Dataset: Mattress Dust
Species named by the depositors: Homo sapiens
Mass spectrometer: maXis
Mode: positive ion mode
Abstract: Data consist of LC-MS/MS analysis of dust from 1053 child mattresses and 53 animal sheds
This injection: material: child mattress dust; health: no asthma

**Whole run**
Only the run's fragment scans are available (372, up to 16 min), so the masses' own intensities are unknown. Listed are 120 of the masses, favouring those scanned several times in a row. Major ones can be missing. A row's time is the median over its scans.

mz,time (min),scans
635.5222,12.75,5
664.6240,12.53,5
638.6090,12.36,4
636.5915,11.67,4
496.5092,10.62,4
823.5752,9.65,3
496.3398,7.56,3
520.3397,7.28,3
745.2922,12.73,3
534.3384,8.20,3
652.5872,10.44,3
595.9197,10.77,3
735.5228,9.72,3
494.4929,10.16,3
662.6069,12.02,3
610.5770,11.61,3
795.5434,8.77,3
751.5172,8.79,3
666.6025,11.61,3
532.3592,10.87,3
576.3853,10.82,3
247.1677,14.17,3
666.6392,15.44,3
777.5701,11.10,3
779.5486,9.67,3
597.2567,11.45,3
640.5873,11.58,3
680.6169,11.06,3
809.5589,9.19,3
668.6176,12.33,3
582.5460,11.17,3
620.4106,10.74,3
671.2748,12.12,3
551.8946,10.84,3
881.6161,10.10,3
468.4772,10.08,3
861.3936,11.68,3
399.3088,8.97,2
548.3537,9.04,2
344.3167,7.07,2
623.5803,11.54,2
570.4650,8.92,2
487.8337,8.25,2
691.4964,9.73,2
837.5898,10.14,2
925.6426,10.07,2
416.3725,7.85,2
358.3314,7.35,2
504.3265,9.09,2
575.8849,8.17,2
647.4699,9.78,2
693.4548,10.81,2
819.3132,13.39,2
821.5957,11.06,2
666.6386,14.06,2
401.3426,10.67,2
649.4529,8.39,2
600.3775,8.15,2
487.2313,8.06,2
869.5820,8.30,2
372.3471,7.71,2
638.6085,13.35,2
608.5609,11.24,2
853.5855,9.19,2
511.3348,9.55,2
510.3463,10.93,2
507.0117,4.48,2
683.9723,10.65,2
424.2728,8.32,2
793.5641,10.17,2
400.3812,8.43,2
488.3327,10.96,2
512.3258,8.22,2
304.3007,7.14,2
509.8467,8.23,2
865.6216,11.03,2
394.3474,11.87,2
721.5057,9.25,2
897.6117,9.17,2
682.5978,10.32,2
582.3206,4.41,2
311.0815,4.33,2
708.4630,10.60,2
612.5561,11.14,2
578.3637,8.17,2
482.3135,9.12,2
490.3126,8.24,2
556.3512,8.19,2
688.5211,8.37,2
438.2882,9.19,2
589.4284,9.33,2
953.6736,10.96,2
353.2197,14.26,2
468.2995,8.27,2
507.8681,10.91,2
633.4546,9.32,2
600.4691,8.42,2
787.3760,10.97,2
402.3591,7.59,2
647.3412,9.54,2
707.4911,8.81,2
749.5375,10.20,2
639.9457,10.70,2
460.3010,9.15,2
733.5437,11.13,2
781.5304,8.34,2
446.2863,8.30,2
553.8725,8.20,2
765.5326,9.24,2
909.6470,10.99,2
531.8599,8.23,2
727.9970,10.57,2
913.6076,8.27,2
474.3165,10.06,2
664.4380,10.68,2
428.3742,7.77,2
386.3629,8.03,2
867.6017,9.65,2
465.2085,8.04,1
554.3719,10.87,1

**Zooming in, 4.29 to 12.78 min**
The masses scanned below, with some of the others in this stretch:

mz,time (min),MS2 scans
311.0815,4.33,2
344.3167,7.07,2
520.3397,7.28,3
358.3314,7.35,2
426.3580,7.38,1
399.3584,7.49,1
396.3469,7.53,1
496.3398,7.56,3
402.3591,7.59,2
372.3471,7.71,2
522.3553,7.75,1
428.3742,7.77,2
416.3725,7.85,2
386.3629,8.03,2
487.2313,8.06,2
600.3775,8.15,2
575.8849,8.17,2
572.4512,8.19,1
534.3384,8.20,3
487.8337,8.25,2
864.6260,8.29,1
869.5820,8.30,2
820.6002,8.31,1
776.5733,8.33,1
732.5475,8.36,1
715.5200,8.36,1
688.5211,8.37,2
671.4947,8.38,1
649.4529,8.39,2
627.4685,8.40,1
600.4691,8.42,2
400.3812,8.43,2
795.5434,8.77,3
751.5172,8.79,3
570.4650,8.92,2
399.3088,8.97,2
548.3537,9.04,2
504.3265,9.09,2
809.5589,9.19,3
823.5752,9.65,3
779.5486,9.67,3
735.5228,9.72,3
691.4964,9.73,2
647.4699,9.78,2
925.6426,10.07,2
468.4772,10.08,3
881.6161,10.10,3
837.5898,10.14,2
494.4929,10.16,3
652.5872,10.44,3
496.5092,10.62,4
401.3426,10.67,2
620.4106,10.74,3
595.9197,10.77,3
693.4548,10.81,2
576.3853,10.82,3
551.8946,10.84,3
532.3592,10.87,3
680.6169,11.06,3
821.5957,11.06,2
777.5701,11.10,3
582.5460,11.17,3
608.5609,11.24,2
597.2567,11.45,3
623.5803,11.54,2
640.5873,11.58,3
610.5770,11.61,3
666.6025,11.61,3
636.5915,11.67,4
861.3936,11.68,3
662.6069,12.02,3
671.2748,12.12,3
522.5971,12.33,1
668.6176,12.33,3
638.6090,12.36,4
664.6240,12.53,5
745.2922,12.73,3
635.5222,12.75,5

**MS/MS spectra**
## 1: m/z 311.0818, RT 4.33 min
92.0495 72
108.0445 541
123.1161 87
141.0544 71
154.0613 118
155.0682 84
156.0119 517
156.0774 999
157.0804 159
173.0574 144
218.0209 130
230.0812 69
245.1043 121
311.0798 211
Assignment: Likely Sulfadimethoxine, COc1cc(NS(=O)(=O)c2ccc(N)cc2)nc(OC)n1 (C12H14N4O4S, [M+H]+). Estimated probability 0.78.
Assigned peaks:
  311.0798: C12H15N4O4S+ (precursor)
  245.1043: C12H13N4O2+ (H2O2S lost)
  156.0774: C6H10N3O2+
  156.0119: C6H6NO2S+
  154.0613: C6H8N3O2+
  141.0544: C7H9O3+
  123.1161: C9H15+
  108.0445: C6H6NO+
  92.0495: C6H6N+
Ranked candidates for C12H14N4O4S [M+H]+:
  Sulfadimethoxine, COc1cc(NS(=O)(=O)c2ccc(N)cc2)nc(OC)n1 78%
  sulphamoprine, COc1cc(OC)nc(NS(=O)(=O)c2ccc(N)cc2)n1 9%
  Sulfadoxine, COc1ncnc(NS(=O)(=O)c2ccc(N)cc2)c1OC 5%
  something else 8%

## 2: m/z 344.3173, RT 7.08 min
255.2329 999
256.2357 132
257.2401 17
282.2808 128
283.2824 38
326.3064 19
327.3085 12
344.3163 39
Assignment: Best ion formula, uncertain: C20H42NO3+. Estimated probability 0.74.
Assigned peaks:
  344.3163: C20H42NO3+ (precursor)
  282.2808: C18H36NO+ (C2H6O2 lost)
  255.2329: C16H31O2+ (C4H11NO lost)

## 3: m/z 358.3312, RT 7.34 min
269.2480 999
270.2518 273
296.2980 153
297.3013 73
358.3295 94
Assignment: Composition C21H44NO3+; not identified further. Estimated probability 0.99.
Assigned peaks:
  358.3295: C21H44NO3+ (precursor)
  296.2980: C19H38NO+ (C2H6O2 lost)
  269.2480: C17H33O2+ (C4H11NO lost)

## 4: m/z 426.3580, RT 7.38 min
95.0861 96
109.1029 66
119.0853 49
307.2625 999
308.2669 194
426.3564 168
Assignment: By mass alone: 109.1029 C8H13+, 95.0861 C7H11+.

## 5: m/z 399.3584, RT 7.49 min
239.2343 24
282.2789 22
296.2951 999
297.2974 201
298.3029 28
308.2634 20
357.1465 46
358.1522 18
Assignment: Likely pendecamaine, CCCCCCCCCCCCCCCC(=O)NCCC[N+](C)(C)CC(=O)[O-] or a close isomer (C23H46N2O3, [M+H]+). Estimated probability 0.80. Likely class: Carboxylic acids and derivatives.
Assigned peaks:
  296.2951: C19H38NO+

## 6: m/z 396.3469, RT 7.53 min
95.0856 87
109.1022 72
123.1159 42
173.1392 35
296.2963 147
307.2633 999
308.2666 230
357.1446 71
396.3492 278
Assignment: C24H46NO3+; most likely C24H46NO3 as [M]+. No structure assigned. Estimated probability 0.83. Likely class: Fatty Acyls.
Assigned peaks:
  396.3492: C24H46NO3+ (precursor)
  307.2633: C20H35O2+ (C4H11NO lost)
  296.2963: C19H38NO+
  123.1159: C9H15+
  109.1022: C8H13+
  95.0856: C7H11+
Ranked candidates:
  CCCCCC=CCC=CCCCCCCCC(=O)OCC[N+](C)(C)CCO as [M]+ (in silico) 15%
  CCCCCC=CCC=CCCCCCCCC(=O)OCCN(C)CCOC as [M+H]+ 3%
  something else 82%

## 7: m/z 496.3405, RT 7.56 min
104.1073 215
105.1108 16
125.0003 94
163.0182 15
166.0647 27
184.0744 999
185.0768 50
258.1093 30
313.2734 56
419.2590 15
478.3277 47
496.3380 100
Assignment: lysophosphatidylcholine; LPC 16:0; C24H50NO7P; [M+H]+.
Assigned peaks:
  496.3380: C24H51NO7P+ (precursor)
  478.3277: C24H49NO6P+ (H2O lost)
  313.2734: C19H37O3+
  125.0003: C2H6O4P+
  104.1073: C5H14NO+

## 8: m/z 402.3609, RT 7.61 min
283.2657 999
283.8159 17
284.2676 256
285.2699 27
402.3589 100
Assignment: Best ion formula, uncertain: C23H48NO4+. Estimated probability 0.63.
Assigned peaks:
  402.3589: C23H48NO4+ (precursor)
  283.2657: C18H35O2+
Ranked candidates for C23H48NO4 [M]+:
  2-hexadecanoyloxyethyl-bis(2-hydroxyethyl)-methylazanium, CCCCCCCCCCCCCCCC(=O)OCC[N+](C)(CCO)CCO 47%
  something else 53%

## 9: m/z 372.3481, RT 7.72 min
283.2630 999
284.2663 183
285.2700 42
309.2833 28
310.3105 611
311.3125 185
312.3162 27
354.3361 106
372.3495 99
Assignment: C22H46NO3+; most likely C22H45NO3 as [M+H]+. No structure assigned. Estimated probability 0.82.
Assigned peaks:
  372.3495: C22H46NO3+ (precursor)
  354.3361: C22H44NO2+ (H2O lost)
  310.3105: C20H40NO+ (C2H6O2 lost)
  283.2630: C18H35O2+ (C4H11NO lost)
Ranked candidates for C22H46NO3 [M]+:
  2-hexadecanoyloxyethyl-(2-hydroxyethyl)-dimethylazanium, CCCCCCCCCCCCCCCC(=O)OCC[N+](C)(C)CCO 11%
  something else 89%

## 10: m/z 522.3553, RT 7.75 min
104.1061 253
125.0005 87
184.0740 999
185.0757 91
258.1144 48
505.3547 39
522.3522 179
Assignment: Fragments are those of a lysophosphatidylcholine. Mass fits LPC 18:1, C26H52NO7P, as [M+H]+.
Assigned peaks:
  522.3522: C26H53NO7P+ (precursor)
  125.0005: C2H6O4P+
  104.1061: C5H14NO+

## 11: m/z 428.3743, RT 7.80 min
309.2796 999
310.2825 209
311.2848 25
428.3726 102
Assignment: Tentatively CCCCCCCCC=CCCCCCCCC(=O)OCC[N+](C)(CCO)CCO or a related isomer (C25H50NO4, [M]+). Estimated probability 0.59.
Assigned peaks:
  428.3726: C25H50NO4+ (precursor)
  309.2796: C20H37O2+

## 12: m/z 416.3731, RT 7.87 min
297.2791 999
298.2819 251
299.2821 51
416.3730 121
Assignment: Best ion formula, uncertain: C24H50NO4+. Estimated probability 0.75.
Assigned peaks:
  416.3730: C24H50NO4+ (precursor)
  297.2791: C19H37O2+
Ranked candidates for C24H50NO4 [M]+:
  CCCCCCCCCCCCCCCCC(=O)OCC[N+](C)(CCO)CCO (in silico) 11%
  something else 89%

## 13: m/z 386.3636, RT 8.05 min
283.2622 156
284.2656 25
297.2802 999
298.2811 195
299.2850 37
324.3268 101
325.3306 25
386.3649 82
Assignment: Composition C23H48NO3+; not identified further. Estimated probability 0.91. Likely class: Fatty Acyls.
Assigned peaks:
  386.3649: C23H48NO3+ (precursor)
  324.3268: C21H42NO+ (C2H6O2 lost)
  297.2802: C19H37O2+ (C4H11NO lost)
  283.2622: C18H35O2+

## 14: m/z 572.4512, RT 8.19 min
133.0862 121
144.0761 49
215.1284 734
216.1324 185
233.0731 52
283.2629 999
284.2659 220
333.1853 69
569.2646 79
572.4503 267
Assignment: Best ion formula, uncertain: C32H62NO7+. Estimated probability 0.67.
Assigned peaks:
  572.4503: C32H62NO7+ (precursor)
  283.2629: C18H35O2+
  215.1284: C11H19O4+
Ranked candidates for C32H62NO7 [M]+:
  CCCCCCCCCCCCCCCC(=O)OCC[N+](C)(CCO)CCOC(=O)CCCCCCCC(=O)O (in silico) 14%
  something else 86%

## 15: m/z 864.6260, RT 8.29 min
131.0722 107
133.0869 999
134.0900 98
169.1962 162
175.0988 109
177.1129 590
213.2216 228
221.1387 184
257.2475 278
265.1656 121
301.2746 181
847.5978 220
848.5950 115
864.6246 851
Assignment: Likely CCCCCCCCCCCCOCCOCCOCCOCCOCCOCCOCCOCCOCCOCCOCCOCCOCCOCCOCCO or a close isomer (C42H86O16, [M+NH4]+). Estimated probability 0.70.
Assigned peaks:
  864.6246: C42H90NO16+ (precursor)
  848.5950: C41H86NO16+ (CH4 lost)
  847.5978: C42H87O16+ (NH3 lost)
  301.2746: C18H37O3+
  265.1656: C12H25O6+
  257.2475: C16H33O2+
  221.1387: C10H21O5+
  213.2216: C14H29O+
  169.1962: C12H25+

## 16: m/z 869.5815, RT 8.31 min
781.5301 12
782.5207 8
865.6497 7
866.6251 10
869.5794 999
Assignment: Comes out with scan 15, and the two masses fit one molecule, C42H86O16, as [M+NH4]+ there and [M+Na]+ here. Tentatively CCCCCCCCCCCCOCCOCCOCCOCCOCCOCCOCCOCCOCCOCCOCCOCCOCCOCCOCCO or a related isomer (C42H86O16, [M+Na]+). This ion alone may not settle the call. Estimated probability 0.65.

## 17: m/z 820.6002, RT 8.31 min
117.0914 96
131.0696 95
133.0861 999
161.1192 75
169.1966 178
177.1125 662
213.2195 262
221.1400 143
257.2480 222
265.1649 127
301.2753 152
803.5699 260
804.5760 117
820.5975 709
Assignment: C40H86NO15+; most likely C40H82O15 as [M+NH4]+. No structure assigned. Estimated probability 0.74.
Assigned peaks:
  820.5975: C40H86NO15+ (precursor)
  803.5699: C40H83O15+ (NH3 lost)
  301.2753: C18H37O3+
  265.1649: C12H25O6+
  257.2480: C16H33O2+
  221.1400: C10H21O5+
  213.2195: C14H29O+
  169.1966: C12H25+
  131.0696: C6H11O3+
  117.0914: C6H13O2+
Ranked candidates for C40H82O15 [M+NH4]+:
  CCCCCCCCCCCCOCCOCCOCCOCCOCCOCCOCCOCCOCCOCCOCCOCCOCCOCCO 39%
  CCCCCCOCCOCCOCCOCCOCCOCCOCCOCCOCCOCCOCCOCCOCCOCCOCCCCCC 7%
  something else 54%

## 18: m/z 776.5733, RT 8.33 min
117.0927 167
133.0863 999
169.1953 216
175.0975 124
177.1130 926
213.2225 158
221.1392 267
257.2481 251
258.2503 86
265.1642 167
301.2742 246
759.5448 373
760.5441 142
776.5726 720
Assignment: C38H82NO14+; most likely C38H78O14 as [M+NH4]+. No structure assigned. Estimated probability 0.93. Likely class: Organooxygen compounds.
Assigned peaks:
  776.5726: C38H82NO14+ (precursor)
  760.5441: C37H78NO14+ (CH4 lost)
  759.5448: C38H79O14+ (NH3 lost)
  301.2742: C18H37O3+
  265.1642: C12H25O6+
  257.2481: C16H33O2+
  221.1392: C10H21O5+
  213.2225: C14H29O+
  175.0975: C8H15O4+
  169.1953: C12H25+
  117.0927: C6H13O2+
Ranked candidates for C38H78O14 [M+NH4]+:
  CCCCCCCCCCCCOCCOCCOCCOCCOCCOCCOCCOCCOCCOCCOCCOCCOCCO 20%
  something else 80%

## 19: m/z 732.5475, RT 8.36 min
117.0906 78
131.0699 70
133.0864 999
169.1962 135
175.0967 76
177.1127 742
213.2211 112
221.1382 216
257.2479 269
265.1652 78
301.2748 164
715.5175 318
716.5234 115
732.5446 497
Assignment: Likely CCCCCCCCCCCCOCCOCCOCCOCCOCCOCCOCCOCCOCCOCCOCCOCCO or a close isomer (C36H74O13, [M+NH4]+). Estimated probability 0.75. Likely class: Organooxygen compounds.
Assigned peaks:
  732.5446: C36H78NO13+ (precursor)
  715.5175: C36H75O13+ (NH3 lost)
  301.2748: C18H37O3+
  265.1652: C12H25O6+
  257.2479: C16H33O2+
  221.1382: C10H21O5+
  213.2211: C14H29O+
  175.0967: C8H15O4+
  169.1962: C12H25+
  131.0699: C6H11O3+
  117.0906: C6H13O2+

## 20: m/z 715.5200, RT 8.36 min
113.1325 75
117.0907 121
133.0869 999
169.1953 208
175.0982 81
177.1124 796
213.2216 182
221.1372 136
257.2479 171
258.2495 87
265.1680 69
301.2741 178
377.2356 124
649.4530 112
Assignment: Elutes with scan 19, and together they fit one molecule, C36H74O13, as [M+NH4]+ there and [M+H]+ here. The ion is then C36H75O13+.
Assigned peaks:
  649.4530: C34H65O11+
  377.2356: C22H33O5+
  301.2741: C18H37O3+
  257.2479: C16H33O2+
  221.1372: C10H21O5+
  213.2216: C14H29O+
  175.0982: C8H15O4+
  169.1953: C12H25+
  117.0907: C6H13O2+
  113.1325: C8H17+
Ranked candidates for C36H74O13 [M+H]+:
  CCCCCCCCCCCCOCCOCCOCCOCCOCCOCCOCCOCCOCCOCCOCCOCCO 45%
  something else 55%

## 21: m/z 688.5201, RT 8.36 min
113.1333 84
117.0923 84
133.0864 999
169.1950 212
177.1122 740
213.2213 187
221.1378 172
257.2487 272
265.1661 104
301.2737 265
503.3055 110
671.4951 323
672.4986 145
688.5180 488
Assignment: Tentatively CCCCCCCCCCCCOCCOCCOCCOCCOCCOCCOCCOCCOCCOCCOCCO or a related isomer (C34H70O12, [M+NH4]+). Estimated probability 0.61. Likely class: Organooxygen compounds.
Assigned peaks:
  688.5180: C34H74NO12+ (precursor)
  671.4951: C34H71O12+ (NH3 lost)
  503.3055: C22H47O12+
  301.2737: C18H37O3+
  265.1661: C12H25O6+
  257.2487: C16H33O2+
  221.1378: C10H21O5+
  213.2213: C14H29O+
  169.1950: C12H25+
  117.0923: C6H13O2+
  113.1333: C8H17+

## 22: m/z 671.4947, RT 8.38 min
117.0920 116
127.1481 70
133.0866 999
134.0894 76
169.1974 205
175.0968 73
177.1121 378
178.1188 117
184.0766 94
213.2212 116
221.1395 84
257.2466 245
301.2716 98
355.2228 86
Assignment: Comes out with scan 21, and together they fit one molecule, C34H70O12, as [M+NH4]+ there and [M+H]+ here. So this ion is probably C34H71O12+.
Assigned peaks:
  355.2228: C23H31O3+
  301.2716: C18H37O3+
  257.2466: C16H33O2+
  221.1395: C10H21O5+
  213.2212: C14H29O+
  175.0968: C8H15O4+
  127.1481: C9H19+
  117.0920: C6H13O2+

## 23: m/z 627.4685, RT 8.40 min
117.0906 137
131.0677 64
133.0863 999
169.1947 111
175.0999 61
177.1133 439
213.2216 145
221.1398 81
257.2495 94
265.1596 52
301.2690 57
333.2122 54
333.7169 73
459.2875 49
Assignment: C32H67O11+; most likely C32H66O11 as [M+H]+. No structure assigned. Estimated probability 0.94. Likely class: Organooxygen compounds.
Assigned peaks:
  265.1596: C19H21O+
  257.2495: C16H33O2+
  221.1398: C10H21O5+
  213.2216: C14H29O+
  169.1947: C12H25+
  117.0906: C6H13O2+
Ranked candidates for C32H66O11 [M+H]+:
  CCCCCCCCCCCCOCCOCCOCCOCCOCCOCCOCCOCCOCCOCCO 45%
  CC(C)CC(C)CC(CC(C)C)OCCOCCOCCOCCOCCOCCOCCOCCOCCOCCO 4%
  something else 51%

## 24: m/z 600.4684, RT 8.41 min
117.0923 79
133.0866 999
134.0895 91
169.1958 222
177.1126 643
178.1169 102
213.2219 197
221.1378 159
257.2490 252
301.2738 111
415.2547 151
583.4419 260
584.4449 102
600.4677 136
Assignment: Tentatively Polidocanol, CCCCCCCCCCCCOCCOCCOCCOCCOCCOCCOCCOCCOCCO or a related isomer (C30H62O10, [M+NH4]+). Estimated probability 0.58. Likely class: Organooxygen compounds.
Assigned peaks:
  600.4677: C30H66NO10+ (precursor)
  583.4419: C30H63O10+ (NH3 lost)
  415.2547: C18H39O10+
  301.2738: C18H37O3+
  257.2490: C16H33O2+
  221.1378: C10H21O5+
  213.2219: C14H29O+
  169.1958: C12H25+
  117.0923: C6H13O2+

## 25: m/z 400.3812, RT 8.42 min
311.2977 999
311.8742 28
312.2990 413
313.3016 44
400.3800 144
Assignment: Tentatively 2-hydroxyethyl-dimethyl-(2-octadecanoyloxyethyl)azanium, CCCCCCCCCCCCCCCCCC(=O)OCC[N+](C)(C)CCO or a related isomer (C24H50NO3, [M]+). Estimated probability 0.59.
Assigned peaks:
  400.3800: C24H50NO3+ (precursor)
  311.2977: C20H39O2+ (C4H11NO lost)

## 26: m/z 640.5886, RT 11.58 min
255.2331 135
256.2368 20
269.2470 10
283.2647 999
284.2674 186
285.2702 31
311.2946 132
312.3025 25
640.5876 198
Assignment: Best ion formula, uncertain: C39H78NO5+.
Assigned peaks:
  640.5876: C39H78NO5+ (precursor)
  311.2946: C20H39O2+
  283.2647: C18H35O2+
  255.2331: C16H31O2+

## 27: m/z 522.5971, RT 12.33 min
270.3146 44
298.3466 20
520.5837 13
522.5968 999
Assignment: Composition C36H76N+; not identified further. Estimated probability 0.99. Likely class: Organonitrogen compounds.
Assigned peaks:
  522.5968: C36H76N+ (precursor)
  298.3466: C20H44N+
  270.3146: C18H40N+

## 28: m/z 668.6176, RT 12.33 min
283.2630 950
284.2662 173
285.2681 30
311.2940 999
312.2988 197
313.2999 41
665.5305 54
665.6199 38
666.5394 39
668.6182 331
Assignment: Best ion formula, uncertain: C41H82NO5+.
Assigned peaks:
  668.6182: C41H82NO5+ (precursor)
  311.2940: C20H39O2+
  283.2630: C18H35O2+

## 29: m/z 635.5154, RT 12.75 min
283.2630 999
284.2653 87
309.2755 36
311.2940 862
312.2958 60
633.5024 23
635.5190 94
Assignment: Formula candidates: C39H72O4P+ 0.14.

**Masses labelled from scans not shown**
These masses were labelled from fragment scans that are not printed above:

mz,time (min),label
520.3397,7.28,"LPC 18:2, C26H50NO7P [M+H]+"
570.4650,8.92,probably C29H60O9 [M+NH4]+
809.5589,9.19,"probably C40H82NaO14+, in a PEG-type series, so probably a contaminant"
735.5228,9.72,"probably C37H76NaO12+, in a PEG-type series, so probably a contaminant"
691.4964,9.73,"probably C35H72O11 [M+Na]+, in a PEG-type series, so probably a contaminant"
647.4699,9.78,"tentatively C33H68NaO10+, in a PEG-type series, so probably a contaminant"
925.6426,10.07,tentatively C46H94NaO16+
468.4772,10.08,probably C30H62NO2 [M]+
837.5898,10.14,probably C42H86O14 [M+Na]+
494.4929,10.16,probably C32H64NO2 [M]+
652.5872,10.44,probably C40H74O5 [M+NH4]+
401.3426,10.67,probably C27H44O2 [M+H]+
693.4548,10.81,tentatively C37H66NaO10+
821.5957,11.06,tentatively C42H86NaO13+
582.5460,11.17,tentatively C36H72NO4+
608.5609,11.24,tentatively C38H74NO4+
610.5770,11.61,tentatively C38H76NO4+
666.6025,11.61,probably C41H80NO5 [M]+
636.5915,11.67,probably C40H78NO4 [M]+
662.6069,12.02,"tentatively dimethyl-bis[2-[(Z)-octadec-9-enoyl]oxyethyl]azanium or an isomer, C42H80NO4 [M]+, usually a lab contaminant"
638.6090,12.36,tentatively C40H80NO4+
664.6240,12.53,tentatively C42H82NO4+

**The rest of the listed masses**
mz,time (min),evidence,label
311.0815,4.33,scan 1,"likely Sulfadimethoxine, C12H14N4O4S [M+H]+, often an added standard"
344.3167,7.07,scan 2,tentatively C20H42NO3+
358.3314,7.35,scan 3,C21H44NO3+
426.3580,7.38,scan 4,unassigned
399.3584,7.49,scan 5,"likely pendecamaine or an isomer, C23H46N2O3 [M+H]+, usually a lab contaminant"
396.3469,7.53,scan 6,probably C24H46NO3 [M]+
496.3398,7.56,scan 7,"LPC 16:0, C24H50NO7P [M+H]+"
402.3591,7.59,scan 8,tentatively C23H48NO4+
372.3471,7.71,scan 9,probably C22H45NO3 [M+H]+
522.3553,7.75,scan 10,"LPC 18:1, C26H52NO7P [M+H]+"
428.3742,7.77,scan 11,"tentatively CCCCCCCCC=CCCCCCCCC(=O)OCC[N+](C)(CCO)CCO or an isomer, C25H50NO4 [M]+, usually a lab contaminant"
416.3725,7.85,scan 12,tentatively C24H50NO4+
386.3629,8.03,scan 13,C23H48NO3+
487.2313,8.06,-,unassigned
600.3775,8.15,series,"probably a PEG-type polymer or detergent, one of a series with steps of C2H4O"
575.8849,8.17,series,"probably a PEG-type polymer or detergent, one of a series with steps of C2H4O"
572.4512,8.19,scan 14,tentatively C32H62NO7+
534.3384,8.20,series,"probably a PEG-type polymer or detergent, one of a series with steps of C2H4O"
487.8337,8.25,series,"probably a PEG-type polymer or detergent, one of a series with steps of C2H4O"
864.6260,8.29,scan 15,"likely CCCCCCCCCCCCOCCOCCOCCOCCOCCOCCOCCOCCOCCOCCOCCOCCOCCOCCOCCO or an isomer, C42H86O16 [M+NH4]+, usually a lab contaminant"
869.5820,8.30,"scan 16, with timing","probably [M+Na]+ of the molecule that gives 864.6260 (C42H86O16), usually a lab contaminant"
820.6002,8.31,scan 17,probably C40H82O15 [M+NH4]+
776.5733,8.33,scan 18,probably C38H78O14 [M+NH4]+
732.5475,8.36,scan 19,"likely CCCCCCCCCCCCOCCOCCOCCOCCOCCOCCOCCOCCOCCOCCOCCOCCO or an isomer, C36H74O13 [M+NH4]+, usually a lab contaminant"
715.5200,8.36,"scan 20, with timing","probably [M+H]+ of the molecule that gives 732.5475 (C36H74O13), usually a lab contaminant"
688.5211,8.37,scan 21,"tentatively CCCCCCCCCCCCOCCOCCOCCOCCOCCOCCOCCOCCOCCOCCOCCO or an isomer, C34H70O12 [M+NH4]+, usually a lab contaminant"
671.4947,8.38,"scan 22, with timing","probably [M+H]+ of the molecule that gives 688.5211 (C34H70O12), usually a lab contaminant"
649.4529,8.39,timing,probably [M+Na]+ of the molecule that gives 627.4685 (C32H66O11)
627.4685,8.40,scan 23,probably C32H66O11 [M+H]+
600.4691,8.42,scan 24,"tentatively Polidocanol or an isomer, C30H62O10 [M+NH4]+, usually a lab contaminant"
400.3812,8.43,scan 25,"tentatively 2-hydroxyethyl-dimethyl-(2-octadecanoyloxyethyl)azanium or an isomer, C24H50NO3 [M]+, usually a lab contaminant"
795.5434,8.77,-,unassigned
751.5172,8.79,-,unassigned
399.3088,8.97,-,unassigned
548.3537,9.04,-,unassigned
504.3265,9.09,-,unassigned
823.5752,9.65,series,"probably a PEG-type polymer or detergent, one of a series with steps of C2H4O"
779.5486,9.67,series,"probably a PEG-type polymer or detergent, one of a series with steps of C2H4O"
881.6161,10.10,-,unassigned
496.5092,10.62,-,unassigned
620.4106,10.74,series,"probably a PEG-type polymer or detergent, one of a series with steps of C2H4O"
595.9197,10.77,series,"probably a PEG-type polymer or detergent, one of a series with steps of C2H4O"
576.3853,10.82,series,"probably a PEG-type polymer or detergent, one of a series with steps of C2H4O"
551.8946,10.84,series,"probably a PEG-type polymer or detergent, one of a series with steps of C2H4O"
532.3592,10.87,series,"probably a PEG-type polymer or detergent, one of a series with steps of C2H4O"
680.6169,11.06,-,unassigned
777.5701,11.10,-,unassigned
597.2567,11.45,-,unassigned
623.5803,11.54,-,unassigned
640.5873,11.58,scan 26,tentatively C39H78NO5+
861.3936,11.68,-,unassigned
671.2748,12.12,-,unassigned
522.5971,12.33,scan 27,C36H76N+
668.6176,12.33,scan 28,tentatively C41H82NO5+
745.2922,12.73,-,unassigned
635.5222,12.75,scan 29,unassigned

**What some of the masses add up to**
- At 8.29 min, 2 masses probably come from one molecule, likely CCCCCCCCCCCCOCCOCCOCCOCCOCCOCCOCCOCCOCCOCCOCCOCCOCCOCCOCCO or an isomer (C42H86O16), usually a lab contaminant: 864.6260 [M+NH4]+ and 869.5820 [M+Na]+.
- At 8.36 min, 2 masses probably come from one molecule, likely CCCCCCCCCCCCOCCOCCOCCOCCOCCOCCOCCOCCOCCOCCOCCOCCO or an isomer (C36H74O13), usually a lab contaminant: 732.5475 [M+NH4]+ and 715.5200 [M+H]+.
- At 8.37 min, 2 masses probably come from one molecule, tentatively CCCCCCCCCCCCOCCOCCOCCOCCOCCOCCOCCOCCOCCOCCOCCO or an isomer (C34H70O12), usually a lab contaminant: 688.5211 [M+NH4]+ and 671.4947 [M+H]+.
- At 8.40 min, 2 masses probably come from one molecule, C32H66O11: 627.4685 [M+H]+ and 649.4529 [M+Na]+.